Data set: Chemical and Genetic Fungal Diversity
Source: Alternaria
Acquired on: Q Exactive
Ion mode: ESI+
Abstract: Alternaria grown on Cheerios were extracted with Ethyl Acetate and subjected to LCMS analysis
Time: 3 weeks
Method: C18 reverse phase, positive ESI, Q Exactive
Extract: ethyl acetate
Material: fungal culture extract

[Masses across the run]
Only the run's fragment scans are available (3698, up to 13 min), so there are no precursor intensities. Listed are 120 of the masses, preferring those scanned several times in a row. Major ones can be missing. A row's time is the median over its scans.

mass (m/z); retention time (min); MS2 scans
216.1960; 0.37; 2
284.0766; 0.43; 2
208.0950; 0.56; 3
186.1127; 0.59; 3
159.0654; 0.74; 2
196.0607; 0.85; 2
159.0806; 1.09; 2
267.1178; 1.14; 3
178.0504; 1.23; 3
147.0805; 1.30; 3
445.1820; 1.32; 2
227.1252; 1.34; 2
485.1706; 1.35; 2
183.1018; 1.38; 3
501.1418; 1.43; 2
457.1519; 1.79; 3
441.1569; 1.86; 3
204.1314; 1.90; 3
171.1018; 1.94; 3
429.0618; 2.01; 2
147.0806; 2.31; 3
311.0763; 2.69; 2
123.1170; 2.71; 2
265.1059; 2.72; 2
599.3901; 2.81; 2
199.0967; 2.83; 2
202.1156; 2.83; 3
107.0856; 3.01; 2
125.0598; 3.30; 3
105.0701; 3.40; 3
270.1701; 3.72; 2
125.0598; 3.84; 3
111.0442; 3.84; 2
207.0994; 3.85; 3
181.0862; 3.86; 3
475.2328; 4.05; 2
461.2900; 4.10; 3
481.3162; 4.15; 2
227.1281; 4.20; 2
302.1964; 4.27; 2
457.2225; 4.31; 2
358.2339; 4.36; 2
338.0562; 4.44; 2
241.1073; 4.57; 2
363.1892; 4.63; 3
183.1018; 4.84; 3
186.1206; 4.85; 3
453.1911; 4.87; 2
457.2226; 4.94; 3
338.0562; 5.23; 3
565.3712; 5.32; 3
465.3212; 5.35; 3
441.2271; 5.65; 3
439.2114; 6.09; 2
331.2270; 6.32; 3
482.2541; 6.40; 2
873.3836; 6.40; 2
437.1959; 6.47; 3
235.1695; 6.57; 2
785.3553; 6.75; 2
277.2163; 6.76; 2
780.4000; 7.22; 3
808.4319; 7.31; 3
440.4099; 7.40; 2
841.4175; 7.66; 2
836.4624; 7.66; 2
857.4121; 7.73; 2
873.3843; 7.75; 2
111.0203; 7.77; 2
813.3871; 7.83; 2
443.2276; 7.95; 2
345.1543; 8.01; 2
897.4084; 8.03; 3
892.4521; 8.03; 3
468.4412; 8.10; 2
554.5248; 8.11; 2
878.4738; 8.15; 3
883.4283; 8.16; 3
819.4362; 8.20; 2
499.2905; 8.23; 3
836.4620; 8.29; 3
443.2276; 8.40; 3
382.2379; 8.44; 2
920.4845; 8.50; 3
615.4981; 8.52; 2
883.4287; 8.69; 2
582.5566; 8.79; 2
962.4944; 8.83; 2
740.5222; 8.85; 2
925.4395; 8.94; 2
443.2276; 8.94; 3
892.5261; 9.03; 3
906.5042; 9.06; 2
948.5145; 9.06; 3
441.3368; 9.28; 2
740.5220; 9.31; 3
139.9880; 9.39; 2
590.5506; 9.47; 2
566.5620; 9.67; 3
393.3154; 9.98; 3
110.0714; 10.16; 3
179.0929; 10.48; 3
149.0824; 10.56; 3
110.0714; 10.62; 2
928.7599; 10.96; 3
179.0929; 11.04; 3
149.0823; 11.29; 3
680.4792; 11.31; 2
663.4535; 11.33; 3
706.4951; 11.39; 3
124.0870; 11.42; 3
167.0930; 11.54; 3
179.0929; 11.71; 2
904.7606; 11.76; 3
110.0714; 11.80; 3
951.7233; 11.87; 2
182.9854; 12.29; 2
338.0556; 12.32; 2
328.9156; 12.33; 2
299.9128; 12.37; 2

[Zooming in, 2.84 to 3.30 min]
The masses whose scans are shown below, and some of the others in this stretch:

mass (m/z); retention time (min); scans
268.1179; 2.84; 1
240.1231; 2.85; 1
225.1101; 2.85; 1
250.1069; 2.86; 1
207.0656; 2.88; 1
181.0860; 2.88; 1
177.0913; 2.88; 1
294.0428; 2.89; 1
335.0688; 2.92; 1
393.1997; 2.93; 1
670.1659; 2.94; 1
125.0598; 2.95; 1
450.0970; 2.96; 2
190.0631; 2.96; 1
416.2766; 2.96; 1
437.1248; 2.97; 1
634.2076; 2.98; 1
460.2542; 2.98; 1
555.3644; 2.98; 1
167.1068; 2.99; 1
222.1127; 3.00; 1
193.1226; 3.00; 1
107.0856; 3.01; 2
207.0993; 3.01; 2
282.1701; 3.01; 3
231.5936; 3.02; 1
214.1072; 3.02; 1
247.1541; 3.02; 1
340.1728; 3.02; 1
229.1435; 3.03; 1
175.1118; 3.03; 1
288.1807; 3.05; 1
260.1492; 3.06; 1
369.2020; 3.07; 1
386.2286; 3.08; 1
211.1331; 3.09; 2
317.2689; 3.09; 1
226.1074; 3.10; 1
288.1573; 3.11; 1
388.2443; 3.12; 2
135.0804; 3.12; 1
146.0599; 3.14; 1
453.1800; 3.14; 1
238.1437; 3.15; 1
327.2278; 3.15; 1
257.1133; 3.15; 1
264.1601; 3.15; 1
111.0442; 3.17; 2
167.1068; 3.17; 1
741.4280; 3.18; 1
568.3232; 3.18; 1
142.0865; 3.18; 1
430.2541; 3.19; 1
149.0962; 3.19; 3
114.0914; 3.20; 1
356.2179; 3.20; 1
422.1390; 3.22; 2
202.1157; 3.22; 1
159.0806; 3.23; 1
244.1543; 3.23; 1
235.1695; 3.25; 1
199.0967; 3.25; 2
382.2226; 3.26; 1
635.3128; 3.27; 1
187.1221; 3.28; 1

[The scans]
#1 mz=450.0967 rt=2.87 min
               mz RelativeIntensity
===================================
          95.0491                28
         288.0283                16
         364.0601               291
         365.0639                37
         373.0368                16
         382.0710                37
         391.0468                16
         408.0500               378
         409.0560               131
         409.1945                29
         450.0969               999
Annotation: Neutral losses: C3H6 to 408.0500. By mass alone: 95.0491 C6H7O+.

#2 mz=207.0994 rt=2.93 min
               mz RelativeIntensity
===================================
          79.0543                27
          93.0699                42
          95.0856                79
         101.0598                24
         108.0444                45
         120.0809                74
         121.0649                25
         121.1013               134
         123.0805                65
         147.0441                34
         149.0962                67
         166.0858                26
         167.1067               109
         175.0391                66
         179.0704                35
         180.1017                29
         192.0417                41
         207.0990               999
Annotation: By mass alone: 123.0805 C8H11O+, 101.0598 C5H9O2+, 95.0856 C7H11+, 93.0699 C7H9+, 79.0543 C6H7+.

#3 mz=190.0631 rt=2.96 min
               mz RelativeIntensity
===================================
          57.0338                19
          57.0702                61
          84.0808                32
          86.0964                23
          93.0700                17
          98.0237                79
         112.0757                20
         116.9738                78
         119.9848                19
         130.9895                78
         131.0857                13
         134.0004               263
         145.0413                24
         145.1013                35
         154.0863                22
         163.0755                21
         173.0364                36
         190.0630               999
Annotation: Ion C8H13ClNO2+, likely [M+H]+ of C8H12ClNO2; structure open.
Peaks: 57.0338: C3H5O+; 57.0702: C4H9+; 84.0808: C5H10N+; 86.0964: C5H12N+; 93.0700: C7H9+; 98.0237: C4H4NO2+; 112.0757: C6H10NO+; 116.9738: C4H2ClO2+; 119.9848: C3H3ClNO2+; 130.9895: C5H4ClO2+; 134.0004: C4H5ClNO2+; 145.0413: C7H10ClO+; 154.0863: C8H12NO2+; 173.0364: C8H10ClO2+; 190.0630: C8H13ClNO2+ (precursor)

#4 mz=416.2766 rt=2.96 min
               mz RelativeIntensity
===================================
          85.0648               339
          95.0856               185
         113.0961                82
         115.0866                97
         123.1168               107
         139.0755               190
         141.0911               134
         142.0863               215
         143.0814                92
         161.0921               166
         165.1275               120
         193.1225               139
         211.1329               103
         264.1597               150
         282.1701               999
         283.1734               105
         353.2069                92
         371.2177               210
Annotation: Neutral losses: C2H7N to 371.2177. By mass alone: 165.1275 C11H17O+, 161.0921 C6H13N2O3+, 143.0814 C6H11N2O2+, 142.0863 C7H12NO2+, 141.0911 C8H13O2+, 139.0755 C8H11O2+, 123.1168 C9H15+, 115.0866 C5H11N2O+, 113.0961 C7H13O+, 95.0856 C7H11+, 85.0648 C5H9O+.

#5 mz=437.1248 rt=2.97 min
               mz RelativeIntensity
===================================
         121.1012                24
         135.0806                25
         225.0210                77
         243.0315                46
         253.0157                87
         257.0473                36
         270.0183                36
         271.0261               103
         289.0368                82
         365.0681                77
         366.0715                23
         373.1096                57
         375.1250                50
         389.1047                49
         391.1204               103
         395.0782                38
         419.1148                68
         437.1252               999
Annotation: Ranked ion formulas (unconfirmed): C25H17N4O4+ 0.84. If right, neutral C25H16N4O4, [M+H]+. If C25H17N4O4+: fragment formulas: 419.1148 C25H15N4O3+, 391.1204 C24H15N4O2+, 389.1047 C24H13N4O2+, 375.1250 C24H15N4O+, 373.1096 C24H13N4O+. Neutral losses: H2O to 419.1148, C3H6 to 395.0782, CH2O2 to 391.1204, CH2O2 + H2O to 373.1096.

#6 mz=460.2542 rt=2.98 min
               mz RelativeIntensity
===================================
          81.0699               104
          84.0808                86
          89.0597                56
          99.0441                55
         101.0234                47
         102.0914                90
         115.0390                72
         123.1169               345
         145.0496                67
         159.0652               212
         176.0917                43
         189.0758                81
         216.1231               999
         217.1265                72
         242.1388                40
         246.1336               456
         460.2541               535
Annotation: Ion formula probably C22H38NO9+.
Peaks: 81.0699: C6H9+; 84.0808: C5H10N+; 89.0597: C4H9O2+; 99.0441: C5H7O2+; 101.0234: C4H5O3+; 102.0914: C5H12NO+; 115.0390: C5H7O3+; 123.1169: C9H15+; 145.0496: C6H9O4+; 159.0652: C7H11O4+; 176.0917: C7H14NO4+; 189.0758: C8H13O5+; 216.1231: C10H18NO4+; 242.1388: C12H20NO4+; 246.1336: C11H20NO5+; 460.2541: C22H38NO9+ (precursor)

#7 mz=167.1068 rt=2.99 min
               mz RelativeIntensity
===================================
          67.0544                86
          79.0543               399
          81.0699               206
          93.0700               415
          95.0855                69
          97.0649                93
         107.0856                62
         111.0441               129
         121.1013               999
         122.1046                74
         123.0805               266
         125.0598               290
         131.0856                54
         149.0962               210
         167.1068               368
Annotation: The ion is C10H15O2+.
Peaks: 67.0544: C5H7+; 79.0543: C6H7+; 81.0699: C6H9+; 93.0700: C7H9+; 95.0855: C7H11+; 97.0649: C6H9O+; 107.0856: C8H11+; 111.0441: C6H7O2+; 123.0805: C8H11O+; 125.0598: C7H9O2+; 131.0856: C10H11+; 149.0962: C10H13O+; 167.1068: C10H15O2+ (precursor)

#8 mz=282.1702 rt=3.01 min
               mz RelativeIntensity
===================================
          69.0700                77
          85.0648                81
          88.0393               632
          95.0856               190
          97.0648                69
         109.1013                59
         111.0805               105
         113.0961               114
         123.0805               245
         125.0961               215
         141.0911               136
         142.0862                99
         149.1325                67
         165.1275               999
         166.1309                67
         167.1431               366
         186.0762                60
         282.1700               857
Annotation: The ion is C15H24NO4+.
Peaks: 69.0700: C5H9+; 85.0648: C5H9O+; 88.0393: C3H6NO2+; 95.0856: C7H11+; 97.0648: C6H9O+; 109.1013: C8H13+; 111.0805: C7H11O+; 113.0961: C7H13O+; 123.0805: C8H11O+; 125.0961: C8H13O+; 141.0911: C8H13O2+; 142.0862: C7H12NO2+; 149.1325: C11H17+; 165.1275: C11H17O+; 167.1431: C11H19O+; 186.0762: C8H12NO4+; 282.1700: C15H24NO4+ (precursor)

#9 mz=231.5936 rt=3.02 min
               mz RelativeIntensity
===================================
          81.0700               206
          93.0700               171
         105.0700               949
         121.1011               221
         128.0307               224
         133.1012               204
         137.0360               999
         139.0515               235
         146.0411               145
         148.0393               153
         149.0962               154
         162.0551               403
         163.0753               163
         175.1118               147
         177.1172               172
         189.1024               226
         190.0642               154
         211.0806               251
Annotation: No confident match or formula.

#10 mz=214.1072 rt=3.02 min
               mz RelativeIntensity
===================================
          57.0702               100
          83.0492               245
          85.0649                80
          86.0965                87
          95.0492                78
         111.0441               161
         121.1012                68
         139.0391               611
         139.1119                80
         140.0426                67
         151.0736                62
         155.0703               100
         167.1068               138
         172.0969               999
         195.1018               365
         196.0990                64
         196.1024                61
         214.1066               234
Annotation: The ion is C10H16NO4+.
Peaks: 57.0702: C4H9+; 83.0492: C5H7O+; 85.0649: C5H9O+; 86.0965: C5H12N+; 95.0492: C6H7O+; 111.0441: C6H7O2+; 139.0391: C7H7O3+; 139.1119: C9H15O+; 155.0703: C8H11O3+; 172.0969: C8H14NO3+; 214.1066: C10H16NO4+ (precursor)

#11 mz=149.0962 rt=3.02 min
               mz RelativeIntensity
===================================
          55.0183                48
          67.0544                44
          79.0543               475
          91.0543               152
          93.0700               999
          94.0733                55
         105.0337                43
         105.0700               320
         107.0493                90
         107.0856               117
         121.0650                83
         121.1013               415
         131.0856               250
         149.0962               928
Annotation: The ion is C10H13O+.
Peaks: 55.0183: C3H3O+; 67.0544: C5H7+; 79.0543: C6H7+; 91.0543: C7H7+; 93.0700: C7H9+; 105.0337: C7H5O+; 105.0700: C8H9+; 107.0493: C7H7O+; 107.0856: C8H11+; 121.0650: C8H9O+; 131.0856: C10H11+; 149.0962: C10H13O+ (precursor)

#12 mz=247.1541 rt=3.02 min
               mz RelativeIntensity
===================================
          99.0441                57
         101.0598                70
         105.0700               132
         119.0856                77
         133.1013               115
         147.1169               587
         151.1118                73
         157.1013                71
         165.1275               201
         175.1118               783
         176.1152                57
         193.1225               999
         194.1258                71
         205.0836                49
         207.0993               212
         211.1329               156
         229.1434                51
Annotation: Ion C12H23O5+, likely [M+H]+ of C12H22O5; structure open.
Candidates for C12H22O5 [M+H]+, with the chance of each: 6-hydroxydodecanedioic acid, O=C(O)CCCCCC(O)CCCCC(=O)O, p=12%; 5-hydroxydodecanedioic acid, O=C(O)CCCCCCC(O)CCCC(=O)O, p=7%; other, p=81%
Peaks: 99.0441: C5H7O2+; 101.0598: C5H9O2+; 105.0700: C8H9+; 119.0856: C9H11+; 133.1013: C10H13+; 147.1169: C11H15+; 151.1118: C10H15O+; 157.1013: C12H13+; 165.1275: C11H17O+; 175.1118: C12H15O+; 193.1225: C12H17O2+; 211.1329: C12H19O3+; 229.1434: C12H21O4+

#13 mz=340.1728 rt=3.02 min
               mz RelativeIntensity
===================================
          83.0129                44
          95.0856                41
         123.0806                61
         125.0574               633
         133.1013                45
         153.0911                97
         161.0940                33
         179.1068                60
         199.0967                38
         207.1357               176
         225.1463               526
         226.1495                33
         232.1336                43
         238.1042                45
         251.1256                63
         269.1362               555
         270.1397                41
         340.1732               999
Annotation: By mass alone: 153.0911 C9H13O2+, 133.1013 C10H13+, 123.0806 C8H11O+, 95.0856 C7H11+, 83.0129 C4H3O2+.

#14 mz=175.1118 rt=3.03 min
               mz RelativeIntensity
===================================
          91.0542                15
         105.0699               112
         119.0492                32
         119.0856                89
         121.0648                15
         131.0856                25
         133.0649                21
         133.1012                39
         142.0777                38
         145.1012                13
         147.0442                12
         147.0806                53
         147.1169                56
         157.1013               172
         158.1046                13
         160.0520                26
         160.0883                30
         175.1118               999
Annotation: The ion is C12H15O+. Possibly formed in the source.
Peaks: 91.0542: C7H7+; 105.0699: C8H9+; 119.0492: C8H7O+; 119.0856: C9H11+; 121.0648: C8H9O+; 131.0856: C10H11+; 133.0649: C9H9O+; 133.1012: C10H13+; 142.0777: C11H10+•; 145.1012: C11H13+; 147.0806: C10H11O+; 147.1169: C11H15+; 157.1013: C12H13+; 160.0883: C11H12O+•; 175.1118: C12H15O+ (precursor)

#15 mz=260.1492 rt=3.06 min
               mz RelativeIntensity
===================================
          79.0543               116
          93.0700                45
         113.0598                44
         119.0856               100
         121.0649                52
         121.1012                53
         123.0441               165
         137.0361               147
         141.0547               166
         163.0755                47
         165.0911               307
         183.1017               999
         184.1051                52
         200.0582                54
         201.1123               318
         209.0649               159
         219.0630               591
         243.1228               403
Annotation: Ion C12H22NO5+, likely [M+NH4]+ of C12H18O5; structure open.
Peaks: 79.0543: C6H7+; 93.0700: C7H9+; 113.0598: C6H9O2+; 119.0856: C9H11+; 121.0649: C8H9O+; 123.0441: C7H7O2+; 141.0547: C7H9O3+; 163.0755: C10H11O2+; 165.0911: C10H13O2+; 183.1017: C10H15O3+; 201.1123: C10H17O4+; 243.1228: C12H19O5+

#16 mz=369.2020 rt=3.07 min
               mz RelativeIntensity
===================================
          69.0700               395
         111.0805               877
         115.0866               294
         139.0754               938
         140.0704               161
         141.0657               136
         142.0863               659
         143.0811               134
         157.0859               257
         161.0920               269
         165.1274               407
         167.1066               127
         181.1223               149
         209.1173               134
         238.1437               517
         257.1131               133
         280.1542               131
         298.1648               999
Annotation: The ion is C18H29N2O6+.
Peaks: 69.0700: C5H9+; 111.0805: C7H11O+; 115.0866: C5H11N2O+; 139.0754: C8H11O2+; 140.0704: C7H10NO2+; 141.0657: C6H9N2O2+; 142.0863: C7H12NO2+; 143.0811: C6H11N2O2+; 157.0859: C8H13O3+; 161.0920: C6H13N2O3+; 165.1274: C11H17O+; 167.1066: C10H15O2+; 181.1223: C11H17O2+; 209.1173: C12H17O3+; 238.1437: C13H20NO3+; 257.1131: C11H17N2O5+; 280.1542: C15H22NO4+; 298.1648: C15H24NO5+

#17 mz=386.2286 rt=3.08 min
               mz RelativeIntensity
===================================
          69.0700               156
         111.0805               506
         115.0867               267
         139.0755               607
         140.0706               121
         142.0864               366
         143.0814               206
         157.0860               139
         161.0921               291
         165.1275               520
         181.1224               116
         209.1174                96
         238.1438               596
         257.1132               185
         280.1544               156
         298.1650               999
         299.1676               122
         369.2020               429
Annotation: The ion is C18H32N3O6+.
Peaks: 69.0700: C5H9+; 111.0805: C7H11O+; 115.0867: C5H11N2O+; 139.0755: C8H11O2+; 140.0706: C7H10NO2+; 142.0864: C7H12NO2+; 143.0814: C6H11N2O2+; 157.0860: C8H13O3+; 161.0921: C6H13N2O3+; 165.1275: C11H17O+; 181.1224: C11H17O2+; 209.1174: C12H17O3+; 238.1438: C13H20NO3+; 257.1132: C11H17N2O5+; 280.1544: C15H22NO4+; 298.1650: C15H24NO5+; 369.2020: C18H29N2O6+

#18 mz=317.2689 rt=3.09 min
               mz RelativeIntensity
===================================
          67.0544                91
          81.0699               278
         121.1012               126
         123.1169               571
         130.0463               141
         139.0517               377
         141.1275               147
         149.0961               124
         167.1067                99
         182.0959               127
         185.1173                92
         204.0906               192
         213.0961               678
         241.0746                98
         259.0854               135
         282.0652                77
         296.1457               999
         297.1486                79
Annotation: The ion is C18H37O4+. Some main peaks are unassigned, so the spectrum may be mixed.

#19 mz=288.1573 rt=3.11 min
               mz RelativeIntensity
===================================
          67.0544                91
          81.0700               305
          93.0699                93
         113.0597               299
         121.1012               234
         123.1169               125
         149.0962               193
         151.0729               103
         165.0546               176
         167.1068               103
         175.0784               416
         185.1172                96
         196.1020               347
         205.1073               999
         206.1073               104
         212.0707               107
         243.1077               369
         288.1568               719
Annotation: The ion is C15H23NNaO3+. Another ion of the same compound would help confirm this.
Peaks: 67.0544: C5H7+; 81.0700: C6H9+; 93.0699: C7H9+; 113.0597: C6H9O2+; 123.1169: C9H15+; 149.0962: C10H13O+; 151.0729: C7H12NaO2+; 165.0546: C9H9O3+; 167.1068: C10H15O2+; 185.1172: C10H17O3+; 288.1568: C15H23NNaO3+ (precursor)

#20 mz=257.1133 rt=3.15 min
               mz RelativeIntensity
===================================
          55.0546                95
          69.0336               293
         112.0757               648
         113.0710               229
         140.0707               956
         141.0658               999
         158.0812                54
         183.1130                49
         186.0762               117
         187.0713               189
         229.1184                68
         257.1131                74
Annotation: The ion is C11H17N2O5+.
Peaks: 55.0546: C4H7+; 69.0336: C4H5O+; 112.0757: C6H10NO+; 113.0710: C5H9N2O+; 140.0707: C7H10NO2+; 141.0658: C6H9N2O2+; 158.0812: C7H12NO3+; 183.1130: C9H15N2O2+; 186.0762: C8H12NO4+; 187.0713: C7H11N2O4+; 229.1184: C10H17N2O4+; 257.1131: C11H17N2O5+ (precursor)

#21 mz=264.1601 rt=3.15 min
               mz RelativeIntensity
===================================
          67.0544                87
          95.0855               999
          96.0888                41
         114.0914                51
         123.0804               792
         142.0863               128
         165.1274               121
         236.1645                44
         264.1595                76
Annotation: The ion is C15H22NO3+.
Peaks: 67.0544: C5H7+; 95.0855: C7H11+; 114.0914: C6H12NO+; 123.0804: C8H11O+; 142.0863: C7H12NO2+; 165.1274: C11H17O+; 236.1645: C14H22NO2+; 264.1595: C15H22NO3+ (precursor)

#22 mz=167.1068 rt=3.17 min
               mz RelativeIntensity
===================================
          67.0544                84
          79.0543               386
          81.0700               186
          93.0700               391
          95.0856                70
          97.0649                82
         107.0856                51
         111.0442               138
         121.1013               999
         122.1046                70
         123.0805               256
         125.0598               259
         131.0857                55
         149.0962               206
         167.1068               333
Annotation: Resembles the [M+H]+ spectrum of FA 9:2 (m/z 155.1067); the precursor differs by +C. So [M+H]+ of C10H14O2. Treat the relationship as a lead only.
Peaks: 67.0544: C5H7+; 79.0543: C6H7+; 81.0700: C6H9+; 93.0700: C7H9+; 95.0856: C7H11+; 97.0649: C6H9O+; 107.0856: C8H11+; 111.0442: C6H7O2+; 123.0805: C8H11O+; 125.0598: C7H9O2+; 131.0857: C10H11+; 149.0962: C10H13O+; 167.1068: C10H15O2+ (precursor)

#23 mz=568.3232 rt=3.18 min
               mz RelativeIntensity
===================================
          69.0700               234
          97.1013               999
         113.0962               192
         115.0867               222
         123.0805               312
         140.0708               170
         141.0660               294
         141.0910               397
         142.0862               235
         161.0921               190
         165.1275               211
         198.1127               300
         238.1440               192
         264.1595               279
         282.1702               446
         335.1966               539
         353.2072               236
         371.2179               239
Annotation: Ranked ion formulas (unconfirmed): C28H46N3O9+ 0.76. If C28H46N3O9+: assigned ions: 371.2179 C18H31N2O6+, 353.2072 C18H29N2O5+, 335.1966 C18H27N2O4+, 282.1702 C15H24NO4+, 264.1595 C15H22NO3+, 238.1440 C13H20NO3+, 198.1127 C10H16NO3+, 165.1275 C11H17O+, 161.0921 C6H13N2O3+, 142.0862 C7H12NO2+, 141.0910 C8H13O2+, 141.0660 C6H9N2O2+, 140.0708 C7H10NO2+, 123.0805 C8H11O+, 115.0867 C5H11N2O+, 113.0962 C7H13O+, 97.1013 C7H13+, 69.0700 C5H9+.

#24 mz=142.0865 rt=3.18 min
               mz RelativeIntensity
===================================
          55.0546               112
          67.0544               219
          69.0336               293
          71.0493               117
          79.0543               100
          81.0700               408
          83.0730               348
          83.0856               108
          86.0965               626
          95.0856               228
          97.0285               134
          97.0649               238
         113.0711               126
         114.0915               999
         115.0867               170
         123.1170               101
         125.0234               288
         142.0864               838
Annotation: Ion C7H12NO2+, likely [M+H]+ of C7H11NO2; structure open.
Peaks: 55.0546: C4H7+; 67.0544: C5H7+; 69.0336: C4H5O+; 71.0493: C4H7O+; 79.0543: C6H7+; 81.0700: C6H9+; 83.0856: C6H11+; 86.0965: C5H12N+; 97.0285: C5H5O2+; 97.0649: C6H9O+; 114.0915: C6H12NO+; 142.0864: C7H12NO2+ (precursor)

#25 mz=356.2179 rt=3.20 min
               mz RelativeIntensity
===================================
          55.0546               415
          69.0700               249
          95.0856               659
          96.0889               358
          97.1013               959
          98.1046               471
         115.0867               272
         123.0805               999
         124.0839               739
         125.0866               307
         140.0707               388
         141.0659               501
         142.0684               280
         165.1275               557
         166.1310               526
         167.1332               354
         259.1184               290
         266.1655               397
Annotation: By mass alone: 165.1275 C11H17O+, 141.0659 C6H9N2O2+, 140.0707 C7H10NO2+, 123.0805 C8H11O+, 115.0867 C5H11N2O+, 97.1013 C7H13+, 95.0856 C7H11+, 69.0700 C5H9+, 55.0546 C4H7+.

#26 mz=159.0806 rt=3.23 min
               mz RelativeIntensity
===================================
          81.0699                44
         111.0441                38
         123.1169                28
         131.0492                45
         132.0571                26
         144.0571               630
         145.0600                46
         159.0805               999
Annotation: Ion C11H11O+, likely [M+H]+ of C11H10O; structure open.
Candidates for C11H10O [M+H]+, with the chance of each: 2-methoxynaphthalene, COc1ccc2ccccc2c1, p=13%; 1-methoxynaphthalene, COc1cccc2ccccc12, p=8%; other, p=79%
Peaks: 131.0492: C9H7O+; 144.0571: C10H8O+•; 159.0805: C11H11O+ (precursor)

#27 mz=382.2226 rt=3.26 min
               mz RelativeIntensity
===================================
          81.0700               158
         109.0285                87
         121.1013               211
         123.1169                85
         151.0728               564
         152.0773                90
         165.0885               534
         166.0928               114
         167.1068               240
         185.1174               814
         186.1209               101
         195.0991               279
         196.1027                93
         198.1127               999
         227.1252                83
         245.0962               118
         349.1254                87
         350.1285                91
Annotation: The ion is C20H32NO6+.
Peaks: 81.0700: C6H9+; 109.0285: C6H5O2+; 123.1169: C9H15+; 167.1068: C10H15O2+; 185.1174: C10H17O3+; 198.1127: C10H16NO3+

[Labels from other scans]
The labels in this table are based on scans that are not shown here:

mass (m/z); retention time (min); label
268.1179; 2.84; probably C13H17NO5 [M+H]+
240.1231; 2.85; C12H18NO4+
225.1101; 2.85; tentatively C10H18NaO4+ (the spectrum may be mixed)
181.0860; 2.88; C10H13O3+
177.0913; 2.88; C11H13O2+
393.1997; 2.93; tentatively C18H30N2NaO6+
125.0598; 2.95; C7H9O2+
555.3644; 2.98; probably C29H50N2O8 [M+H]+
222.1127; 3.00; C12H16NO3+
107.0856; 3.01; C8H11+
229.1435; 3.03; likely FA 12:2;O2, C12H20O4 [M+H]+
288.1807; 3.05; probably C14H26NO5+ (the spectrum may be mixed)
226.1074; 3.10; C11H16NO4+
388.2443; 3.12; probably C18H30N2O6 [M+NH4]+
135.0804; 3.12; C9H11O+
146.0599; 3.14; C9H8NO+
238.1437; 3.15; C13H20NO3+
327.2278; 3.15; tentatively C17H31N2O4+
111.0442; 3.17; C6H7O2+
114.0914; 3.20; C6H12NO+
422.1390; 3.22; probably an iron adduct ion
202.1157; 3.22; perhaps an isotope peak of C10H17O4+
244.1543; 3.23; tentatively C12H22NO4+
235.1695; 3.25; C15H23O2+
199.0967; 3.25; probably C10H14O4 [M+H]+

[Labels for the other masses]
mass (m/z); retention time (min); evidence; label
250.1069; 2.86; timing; probably [M+H-H2O]+ of the molecule that gives 268.1179 (C13H17NO5)
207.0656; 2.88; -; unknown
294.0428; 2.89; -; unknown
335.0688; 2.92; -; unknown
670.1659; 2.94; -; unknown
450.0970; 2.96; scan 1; unknown
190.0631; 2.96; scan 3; probably C8H12ClNO2 [M+H]+
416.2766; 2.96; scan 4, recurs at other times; unknown (perhaps background, or a peak's tail)
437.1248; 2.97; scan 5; unknown
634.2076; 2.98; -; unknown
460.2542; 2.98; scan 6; tentatively C22H38NO9+
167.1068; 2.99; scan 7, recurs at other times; C10H15O2+ (perhaps background, or a peak's tail)
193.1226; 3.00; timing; probably [M+H-2H2O]+ of the molecule that gives 229.1435 (likely FA 12:2;O2)
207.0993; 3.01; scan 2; unknown
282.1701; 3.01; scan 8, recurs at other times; C15H24NO4+ (perhaps background, or a peak's tail)
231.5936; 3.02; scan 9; unknown
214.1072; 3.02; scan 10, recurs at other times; C10H16NO4+ (perhaps background, or a peak's tail)
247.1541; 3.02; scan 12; probably C12H22O5 [M+H]+
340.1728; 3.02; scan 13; unknown
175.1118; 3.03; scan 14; C12H15O+
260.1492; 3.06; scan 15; probably C12H18O5 [M+NH4]+
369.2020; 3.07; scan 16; C18H29N2O6+
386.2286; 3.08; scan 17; C18H32N3O6+
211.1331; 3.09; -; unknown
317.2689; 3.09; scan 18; probably C18H37O4+ (the spectrum may be mixed)
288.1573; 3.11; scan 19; probably C15H23NNaO3+
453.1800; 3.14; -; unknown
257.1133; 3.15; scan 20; C11H17N2O5+
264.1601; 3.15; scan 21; C15H22NO3+
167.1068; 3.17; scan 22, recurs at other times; probably C10H14O2 [M+H]+ (perhaps background, or a peak's tail)
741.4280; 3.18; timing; probably [2M+H]+ of the molecule that gives 388.2443 (C18H30N2O6)
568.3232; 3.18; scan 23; unknown
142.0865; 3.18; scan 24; probably C7H11NO2 [M+H]+
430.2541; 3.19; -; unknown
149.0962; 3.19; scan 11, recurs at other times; C10H13O+ (perhaps background, or a peak's tail)
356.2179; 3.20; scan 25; unknown
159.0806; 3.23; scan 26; probably C11H10O [M+H]+
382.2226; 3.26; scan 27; C20H32NO6+
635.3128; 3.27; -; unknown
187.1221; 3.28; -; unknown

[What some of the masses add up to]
- At 2.84 min, 2 masses probably come from one molecule, C13H17NO5: 268.1179 [M+H]+ and 250.1069 [M+H-H2O]+.
- At 3.03 min, 2 masses probably come from one molecule, likely FA 12:2;O2 (C12H20O4): 229.1435 [M+H]+ and 193.1226 [M+H-2H2O]+.
- At 3.12 min, 2 masses probably come from one molecule, C18H30N2O6: 388.2443 [M+NH4]+ and 741.4280 [2M+H]+.